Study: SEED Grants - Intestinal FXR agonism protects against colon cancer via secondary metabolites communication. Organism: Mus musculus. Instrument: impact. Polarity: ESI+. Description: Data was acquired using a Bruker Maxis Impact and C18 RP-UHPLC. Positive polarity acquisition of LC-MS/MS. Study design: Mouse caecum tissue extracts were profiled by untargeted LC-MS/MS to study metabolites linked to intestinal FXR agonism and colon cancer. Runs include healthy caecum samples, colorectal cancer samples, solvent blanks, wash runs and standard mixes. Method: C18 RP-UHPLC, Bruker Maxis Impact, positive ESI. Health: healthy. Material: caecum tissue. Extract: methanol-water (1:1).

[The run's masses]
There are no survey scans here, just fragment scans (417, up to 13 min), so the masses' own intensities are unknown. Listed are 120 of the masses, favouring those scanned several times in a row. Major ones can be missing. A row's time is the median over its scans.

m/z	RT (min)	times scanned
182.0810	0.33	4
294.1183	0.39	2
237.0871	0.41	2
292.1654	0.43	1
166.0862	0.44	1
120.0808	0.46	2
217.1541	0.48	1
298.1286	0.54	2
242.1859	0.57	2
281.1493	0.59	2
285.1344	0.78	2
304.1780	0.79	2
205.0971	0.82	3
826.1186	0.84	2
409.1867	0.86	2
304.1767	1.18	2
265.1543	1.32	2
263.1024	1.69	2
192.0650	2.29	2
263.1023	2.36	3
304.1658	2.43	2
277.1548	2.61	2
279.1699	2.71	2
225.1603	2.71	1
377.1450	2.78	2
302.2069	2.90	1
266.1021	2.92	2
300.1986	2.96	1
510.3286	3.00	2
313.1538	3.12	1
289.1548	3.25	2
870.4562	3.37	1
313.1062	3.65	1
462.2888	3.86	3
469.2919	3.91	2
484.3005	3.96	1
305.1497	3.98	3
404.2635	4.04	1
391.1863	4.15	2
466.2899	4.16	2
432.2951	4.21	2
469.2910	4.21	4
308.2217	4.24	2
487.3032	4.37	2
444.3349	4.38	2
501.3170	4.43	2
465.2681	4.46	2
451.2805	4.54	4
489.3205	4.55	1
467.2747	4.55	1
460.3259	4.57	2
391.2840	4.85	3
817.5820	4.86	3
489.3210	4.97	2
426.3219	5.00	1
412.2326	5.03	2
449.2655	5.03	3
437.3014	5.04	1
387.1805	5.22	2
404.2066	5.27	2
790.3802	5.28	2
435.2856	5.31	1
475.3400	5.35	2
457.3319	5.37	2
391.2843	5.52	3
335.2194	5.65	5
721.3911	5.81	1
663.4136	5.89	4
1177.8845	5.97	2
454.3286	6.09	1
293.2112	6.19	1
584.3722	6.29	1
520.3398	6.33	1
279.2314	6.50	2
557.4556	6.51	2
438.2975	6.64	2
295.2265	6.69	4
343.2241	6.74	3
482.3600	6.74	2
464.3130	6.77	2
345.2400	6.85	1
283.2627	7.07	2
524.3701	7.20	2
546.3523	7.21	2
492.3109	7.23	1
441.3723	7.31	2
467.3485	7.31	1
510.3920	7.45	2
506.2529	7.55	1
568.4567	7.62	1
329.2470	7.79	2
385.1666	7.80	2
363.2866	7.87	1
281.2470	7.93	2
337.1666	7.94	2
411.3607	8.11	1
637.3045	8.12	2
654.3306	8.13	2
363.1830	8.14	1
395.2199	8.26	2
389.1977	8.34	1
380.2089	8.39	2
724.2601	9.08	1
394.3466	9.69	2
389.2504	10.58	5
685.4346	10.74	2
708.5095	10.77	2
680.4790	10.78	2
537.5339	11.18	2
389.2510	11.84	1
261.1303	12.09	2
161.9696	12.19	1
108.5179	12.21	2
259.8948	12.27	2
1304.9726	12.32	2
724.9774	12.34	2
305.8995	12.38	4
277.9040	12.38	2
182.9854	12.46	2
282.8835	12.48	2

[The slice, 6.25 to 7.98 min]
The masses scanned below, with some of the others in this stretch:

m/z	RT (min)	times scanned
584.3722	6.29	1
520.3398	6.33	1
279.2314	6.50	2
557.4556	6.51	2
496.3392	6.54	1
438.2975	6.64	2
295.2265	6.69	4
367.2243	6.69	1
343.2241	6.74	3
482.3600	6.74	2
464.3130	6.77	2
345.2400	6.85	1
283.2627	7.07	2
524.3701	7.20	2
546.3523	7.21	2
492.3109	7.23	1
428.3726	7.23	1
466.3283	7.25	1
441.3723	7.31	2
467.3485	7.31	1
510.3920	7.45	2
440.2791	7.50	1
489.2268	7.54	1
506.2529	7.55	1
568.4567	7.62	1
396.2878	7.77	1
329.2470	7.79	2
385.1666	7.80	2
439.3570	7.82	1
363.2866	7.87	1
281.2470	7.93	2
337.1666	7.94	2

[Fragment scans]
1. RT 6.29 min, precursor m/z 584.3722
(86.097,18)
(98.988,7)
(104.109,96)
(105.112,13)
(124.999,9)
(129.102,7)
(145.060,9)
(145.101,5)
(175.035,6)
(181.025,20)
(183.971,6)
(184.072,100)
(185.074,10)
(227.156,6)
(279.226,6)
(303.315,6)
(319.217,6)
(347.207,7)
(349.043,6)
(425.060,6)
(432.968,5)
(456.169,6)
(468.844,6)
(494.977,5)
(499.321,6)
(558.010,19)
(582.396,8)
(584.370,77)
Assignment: Tentative composition C31H55NO7P+. A better scan would help confirm this.

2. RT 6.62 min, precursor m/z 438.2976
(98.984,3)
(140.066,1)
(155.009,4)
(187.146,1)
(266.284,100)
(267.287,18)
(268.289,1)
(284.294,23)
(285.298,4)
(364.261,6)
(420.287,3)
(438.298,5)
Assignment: Lipid LPE O-16:1 (C21H44NO6P, [M+H]+), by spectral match. Belongs to ether lysophosphatidylethanolamine.
Peak assignments:
- 98.984: H4O4P+
- 155.009: C3H8O5P+
- 266.284: C18H36N+
- 284.294: C18H38NO+
- 364.261: C18H39NO4P+
- 420.287: C21H43NO5P+
- 438.298: C21H45NO6P+ precursor

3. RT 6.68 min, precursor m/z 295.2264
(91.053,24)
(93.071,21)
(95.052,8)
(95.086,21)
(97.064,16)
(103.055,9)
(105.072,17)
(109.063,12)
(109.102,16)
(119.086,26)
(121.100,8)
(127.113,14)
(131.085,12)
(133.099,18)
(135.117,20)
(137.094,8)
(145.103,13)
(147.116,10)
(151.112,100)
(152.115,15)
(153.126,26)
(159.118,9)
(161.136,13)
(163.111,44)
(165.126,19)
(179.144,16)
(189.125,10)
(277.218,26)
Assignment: Ion formula C18H31O3+; adduct and structure open. (p = 1.00).
Peak assignments:
- 91.053: C7H7+
- 95.086: C7H11+
- 103.055: C8H7+
- 109.102: C8H13+
- 119.086: C9H11+
- 121.100: C9H13+
- 127.113: C8H15O+
- 131.085: C10H11+
- 135.117: C10H15+
- 147.116: C11H15+
- 151.112: C10H15O+
- 163.111: C11H15O+

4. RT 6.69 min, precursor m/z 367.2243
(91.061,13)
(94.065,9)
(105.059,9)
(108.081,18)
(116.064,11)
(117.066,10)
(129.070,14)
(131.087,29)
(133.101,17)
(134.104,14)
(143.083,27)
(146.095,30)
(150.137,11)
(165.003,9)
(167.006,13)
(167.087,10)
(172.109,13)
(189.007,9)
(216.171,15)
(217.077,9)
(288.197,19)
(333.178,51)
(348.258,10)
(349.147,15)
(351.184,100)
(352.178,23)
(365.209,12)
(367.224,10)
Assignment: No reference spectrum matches. Formula: undetermined. Low-mass fragments fit 133.101 C10H13+, 129.070 C10H9+, 117.066 C4H9N2O2+, 108.081 C7H10N+, 94.065 C6H8N+.

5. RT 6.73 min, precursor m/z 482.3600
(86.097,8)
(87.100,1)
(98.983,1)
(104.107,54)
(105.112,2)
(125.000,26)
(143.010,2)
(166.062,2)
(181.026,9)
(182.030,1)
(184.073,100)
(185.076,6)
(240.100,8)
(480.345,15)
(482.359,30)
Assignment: Tentative: LPC O-16:0 (C24H52NO6P, [M+H]+). Compound class: ether lysophosphatidylcholine.
Peak assignments:
- 86.097: C5H12N+
- 104.107: C5H14NO+
- 125.000: C2H6O4P+
- 166.062: C5H13NO3P+
- 184.073: C5H15NO4P+
- 482.359: C24H53NO6P+ precursor

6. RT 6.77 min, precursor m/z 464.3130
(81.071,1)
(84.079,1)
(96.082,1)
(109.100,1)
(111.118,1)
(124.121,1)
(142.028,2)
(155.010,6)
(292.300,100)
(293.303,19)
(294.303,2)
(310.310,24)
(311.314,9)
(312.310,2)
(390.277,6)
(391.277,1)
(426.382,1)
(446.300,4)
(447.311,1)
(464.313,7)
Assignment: C23H47NO6P+; most likely C23H46NO6P as [M+H]+. No structure assigned. (p = 0.99). Class: Glycerophospholipids.
Peak assignments:
- 155.010: C3H8O5P+
- 292.300: C20H38N+
- 310.310: C20H40NO+
- 390.277: C20H41NO4P+
- 464.313: C23H47NO6P+ precursor
Structure candidates for C23H46NO6P [M+H]+, most likely first:
- CCCCCC=CCC=CCCCCCCCCNCCOP(=O)(O)OCC(O)CO (in silico) 0.14
- something else 0.86

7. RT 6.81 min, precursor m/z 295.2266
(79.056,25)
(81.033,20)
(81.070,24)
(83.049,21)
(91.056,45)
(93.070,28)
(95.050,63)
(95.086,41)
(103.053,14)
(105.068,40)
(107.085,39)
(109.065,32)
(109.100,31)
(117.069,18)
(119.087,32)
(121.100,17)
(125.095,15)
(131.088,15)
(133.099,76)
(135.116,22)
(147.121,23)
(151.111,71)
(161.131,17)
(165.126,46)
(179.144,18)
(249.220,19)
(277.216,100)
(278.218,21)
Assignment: Ion formula C18H31O3+; adduct and structure open. (p = 1.00).
Peak assignments:
- 81.033: C5H5O+
- 81.070: C6H9+
- 83.049: C5H7O+
- 93.070: C7H9+
- 95.050: C6H7O+
- 95.086: C7H11+
- 103.053: C8H7+
- 107.085: C8H11+
- 109.065: C7H9O+
- 109.100: C8H13+
- 117.069: C9H9+
- 125.095: C8H13O+
- 135.116: C10H15+
- 151.111: C10H15O+
- 165.126: C11H17O+
- 179.144: C12H19O+
- 277.216: C18H29O2+

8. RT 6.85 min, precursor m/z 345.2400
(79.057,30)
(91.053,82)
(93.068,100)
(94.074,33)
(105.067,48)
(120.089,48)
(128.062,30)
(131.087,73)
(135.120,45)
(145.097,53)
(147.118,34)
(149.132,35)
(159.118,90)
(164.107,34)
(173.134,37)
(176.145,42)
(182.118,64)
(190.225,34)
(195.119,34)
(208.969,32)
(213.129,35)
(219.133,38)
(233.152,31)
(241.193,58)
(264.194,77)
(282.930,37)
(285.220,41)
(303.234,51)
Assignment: Tentative composition C20H34NaO3+.

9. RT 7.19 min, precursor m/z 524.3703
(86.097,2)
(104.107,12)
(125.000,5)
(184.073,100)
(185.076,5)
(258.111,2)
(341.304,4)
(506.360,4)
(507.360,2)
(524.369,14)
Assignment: Fragments are those of a lysophosphatidylcholine. Mass fits LPC 18:0, C26H54NO7P, as [M+H]+.
Peak assignments:
- 104.107: C5H14NO+
- 125.000: C2H6O4P+
- 184.073: C5H15NO4P+
- 506.360: C26H53NO6P+
- 524.369: C26H55NO7P+ precursor

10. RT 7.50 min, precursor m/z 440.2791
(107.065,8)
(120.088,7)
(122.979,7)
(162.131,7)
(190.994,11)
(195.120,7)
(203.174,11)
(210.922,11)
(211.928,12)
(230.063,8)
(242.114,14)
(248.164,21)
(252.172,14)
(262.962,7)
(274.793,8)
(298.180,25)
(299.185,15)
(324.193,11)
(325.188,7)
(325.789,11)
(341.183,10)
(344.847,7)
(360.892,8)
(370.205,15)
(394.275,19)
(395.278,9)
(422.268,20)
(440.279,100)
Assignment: Tentative composition C27H38NO4+.

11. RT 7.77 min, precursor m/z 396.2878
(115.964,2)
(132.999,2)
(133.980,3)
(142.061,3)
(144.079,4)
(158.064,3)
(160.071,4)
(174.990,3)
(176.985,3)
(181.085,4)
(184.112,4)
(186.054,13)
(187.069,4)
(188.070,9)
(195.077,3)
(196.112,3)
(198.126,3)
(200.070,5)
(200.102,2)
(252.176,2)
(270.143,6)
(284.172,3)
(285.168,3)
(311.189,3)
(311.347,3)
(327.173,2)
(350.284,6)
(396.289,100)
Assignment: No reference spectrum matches. Formula: undetermined. Low-mass fragments fit 142.061 C5H8N3O2+.

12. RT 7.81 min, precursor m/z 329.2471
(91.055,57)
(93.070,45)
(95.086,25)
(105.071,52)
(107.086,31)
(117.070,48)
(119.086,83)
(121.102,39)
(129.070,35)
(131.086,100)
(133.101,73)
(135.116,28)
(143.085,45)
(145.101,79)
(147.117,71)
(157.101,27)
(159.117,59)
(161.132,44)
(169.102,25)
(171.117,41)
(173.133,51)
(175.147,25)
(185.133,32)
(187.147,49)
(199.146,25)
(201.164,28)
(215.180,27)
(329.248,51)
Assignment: Ion formula C22H33O2+; adduct and structure open. (p = 1.00). Class: Fatty Acyls.
Peak assignments:
- 91.055: C7H7+
- 93.070: C7H9+
- 95.086: C7H11+
- 105.071: C8H9+
- 107.086: C8H11+
- 117.070: C9H9+
- 119.086: C9H11+
- 121.102: C9H13+
- 129.070: C10H9+
- 131.086: C10H11+
- 133.101: C10H13+
- 135.116: C10H15+
- 143.085: C11H11+
- 145.101: C11H13+
- 147.117: C11H15+
- 157.101: C12H13+
- 159.117: C12H15+
- 161.132: C12H17+
- 169.102: C13H13+
- 171.117: C13H15+
- 173.133: C13H17+
- 185.133: C14H17+
- 187.147: C14H19+
- 201.164: C15H21+
- 215.180: C16H23+
- 329.248: C22H33O2+ precursor

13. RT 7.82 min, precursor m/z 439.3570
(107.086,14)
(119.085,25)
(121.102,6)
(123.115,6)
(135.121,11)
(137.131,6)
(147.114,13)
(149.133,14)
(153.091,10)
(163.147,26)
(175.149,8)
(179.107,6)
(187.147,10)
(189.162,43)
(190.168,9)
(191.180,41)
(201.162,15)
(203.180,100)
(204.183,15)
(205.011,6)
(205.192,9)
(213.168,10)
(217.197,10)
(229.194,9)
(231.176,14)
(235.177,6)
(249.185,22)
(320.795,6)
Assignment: Ion formula C30H47O2+; adduct and structure open. A better scan would help confirm this. (p = 0.98).
Peak assignments:
- 107.086: C8H11+
- 119.085: C9H11+
- 121.102: C9H13+
- 149.133: C11H17+
- 153.091: C9H13O2+
- 163.147: C12H19+
- 175.149: C13H19+
- 179.107: C11H15O2+
- 187.147: C14H19+
- 203.180: C15H23+
- 249.185: C16H25O2+
Structure candidates for C30H48O3 [M+H-H2O]+, most likely first:
- Oleanolic acid, CC1(C)CCC2(C(=O)O)CCC3(C)C(=CCC4C5(C)CCC(O)C(C)(C)C5CCC43C)C2C1 0.18
- Ursolic acid (Malol), CC1CC(C(=O)O)C2CCC3(C)C(=CCC4C5(C)CCC(O)C(C)(C)C5CCC43C)C2C1C 0.10
- Ursolic acid, CC1CCC2(C(=O)O)CCC3(C)C(=CCC4C5(C)CCC(O)C(C)(C)C5CCC43C)C2C1C 0.05
- Katonic acid, CC1(C(=O)O)CCC2(C)CCC3(C)C(=CCC4C5(C)CCC(O)C(C)(C)C5CCC43C)C2C1 0.03
- something else 0.64

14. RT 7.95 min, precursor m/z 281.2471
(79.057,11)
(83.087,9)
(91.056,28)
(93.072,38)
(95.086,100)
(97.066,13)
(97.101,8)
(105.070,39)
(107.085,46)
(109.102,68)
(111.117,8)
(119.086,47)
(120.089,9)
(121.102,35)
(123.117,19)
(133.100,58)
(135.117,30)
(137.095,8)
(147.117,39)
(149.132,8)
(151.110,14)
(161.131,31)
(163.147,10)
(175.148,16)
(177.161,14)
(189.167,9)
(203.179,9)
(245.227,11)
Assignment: Ion formula C18H33O2+; adduct and structure open. (p = 1.00). Class: Fatty Acyls.
Peak assignments:
- 95.086: C7H11+
- 97.101: C7H13+
- 105.070: C8H9+
- 107.085: C8H11+
- 109.102: C8H13+
- 111.117: C8H15+
- 119.086: C9H11+
- 121.102: C9H13+
- 123.117: C9H15+
- 135.117: C10H15+
- 137.095: C9H13O+
- 147.117: C11H15+
- 149.132: C11H17+
- 163.147: C12H19+
- 203.179: C15H23+
- 245.227: C18H29+

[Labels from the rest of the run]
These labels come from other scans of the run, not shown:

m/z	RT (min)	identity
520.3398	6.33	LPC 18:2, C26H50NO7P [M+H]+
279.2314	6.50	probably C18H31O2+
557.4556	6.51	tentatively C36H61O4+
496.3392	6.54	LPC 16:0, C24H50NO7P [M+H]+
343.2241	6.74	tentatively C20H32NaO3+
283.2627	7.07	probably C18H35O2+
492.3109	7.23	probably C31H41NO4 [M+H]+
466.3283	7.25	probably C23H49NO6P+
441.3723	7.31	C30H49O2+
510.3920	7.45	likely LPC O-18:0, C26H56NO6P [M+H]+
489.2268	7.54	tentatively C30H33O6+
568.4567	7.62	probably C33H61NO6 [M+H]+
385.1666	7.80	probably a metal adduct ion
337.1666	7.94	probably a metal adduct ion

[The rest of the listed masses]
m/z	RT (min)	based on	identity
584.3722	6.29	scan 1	tentatively C31H55NO7P+
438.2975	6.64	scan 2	putatively LPE O-16:1, C21H44NO6P [M+H]+
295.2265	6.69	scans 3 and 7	C18H31O3+
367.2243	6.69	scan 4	unknown
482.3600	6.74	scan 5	tentatively LPC O-16:0 or an isomer, C24H52NO6P [M+H]+
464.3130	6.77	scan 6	probably C23H46NO6P [M+H]+
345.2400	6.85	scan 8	tentatively C20H34NaO3+
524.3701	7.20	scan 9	LPC 18:0, C26H54NO7P [M+H]+
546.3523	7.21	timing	probably [M+Na]+ of the molecule that gives 524.3701 (LPC 18:0)
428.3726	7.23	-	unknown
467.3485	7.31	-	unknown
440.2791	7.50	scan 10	tentatively C27H38NO4+
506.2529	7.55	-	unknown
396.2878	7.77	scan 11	unknown
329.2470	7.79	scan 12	C22H33O2+
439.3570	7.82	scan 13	probably C30H47O2+
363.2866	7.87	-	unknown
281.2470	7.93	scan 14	C18H33O2+

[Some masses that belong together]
- At 7.20 min, 2 masses probably come from one molecule, LPC 18:0 (C26H54NO7P): 524.3701 [M+H]+ and 546.3523 [M+Na]+.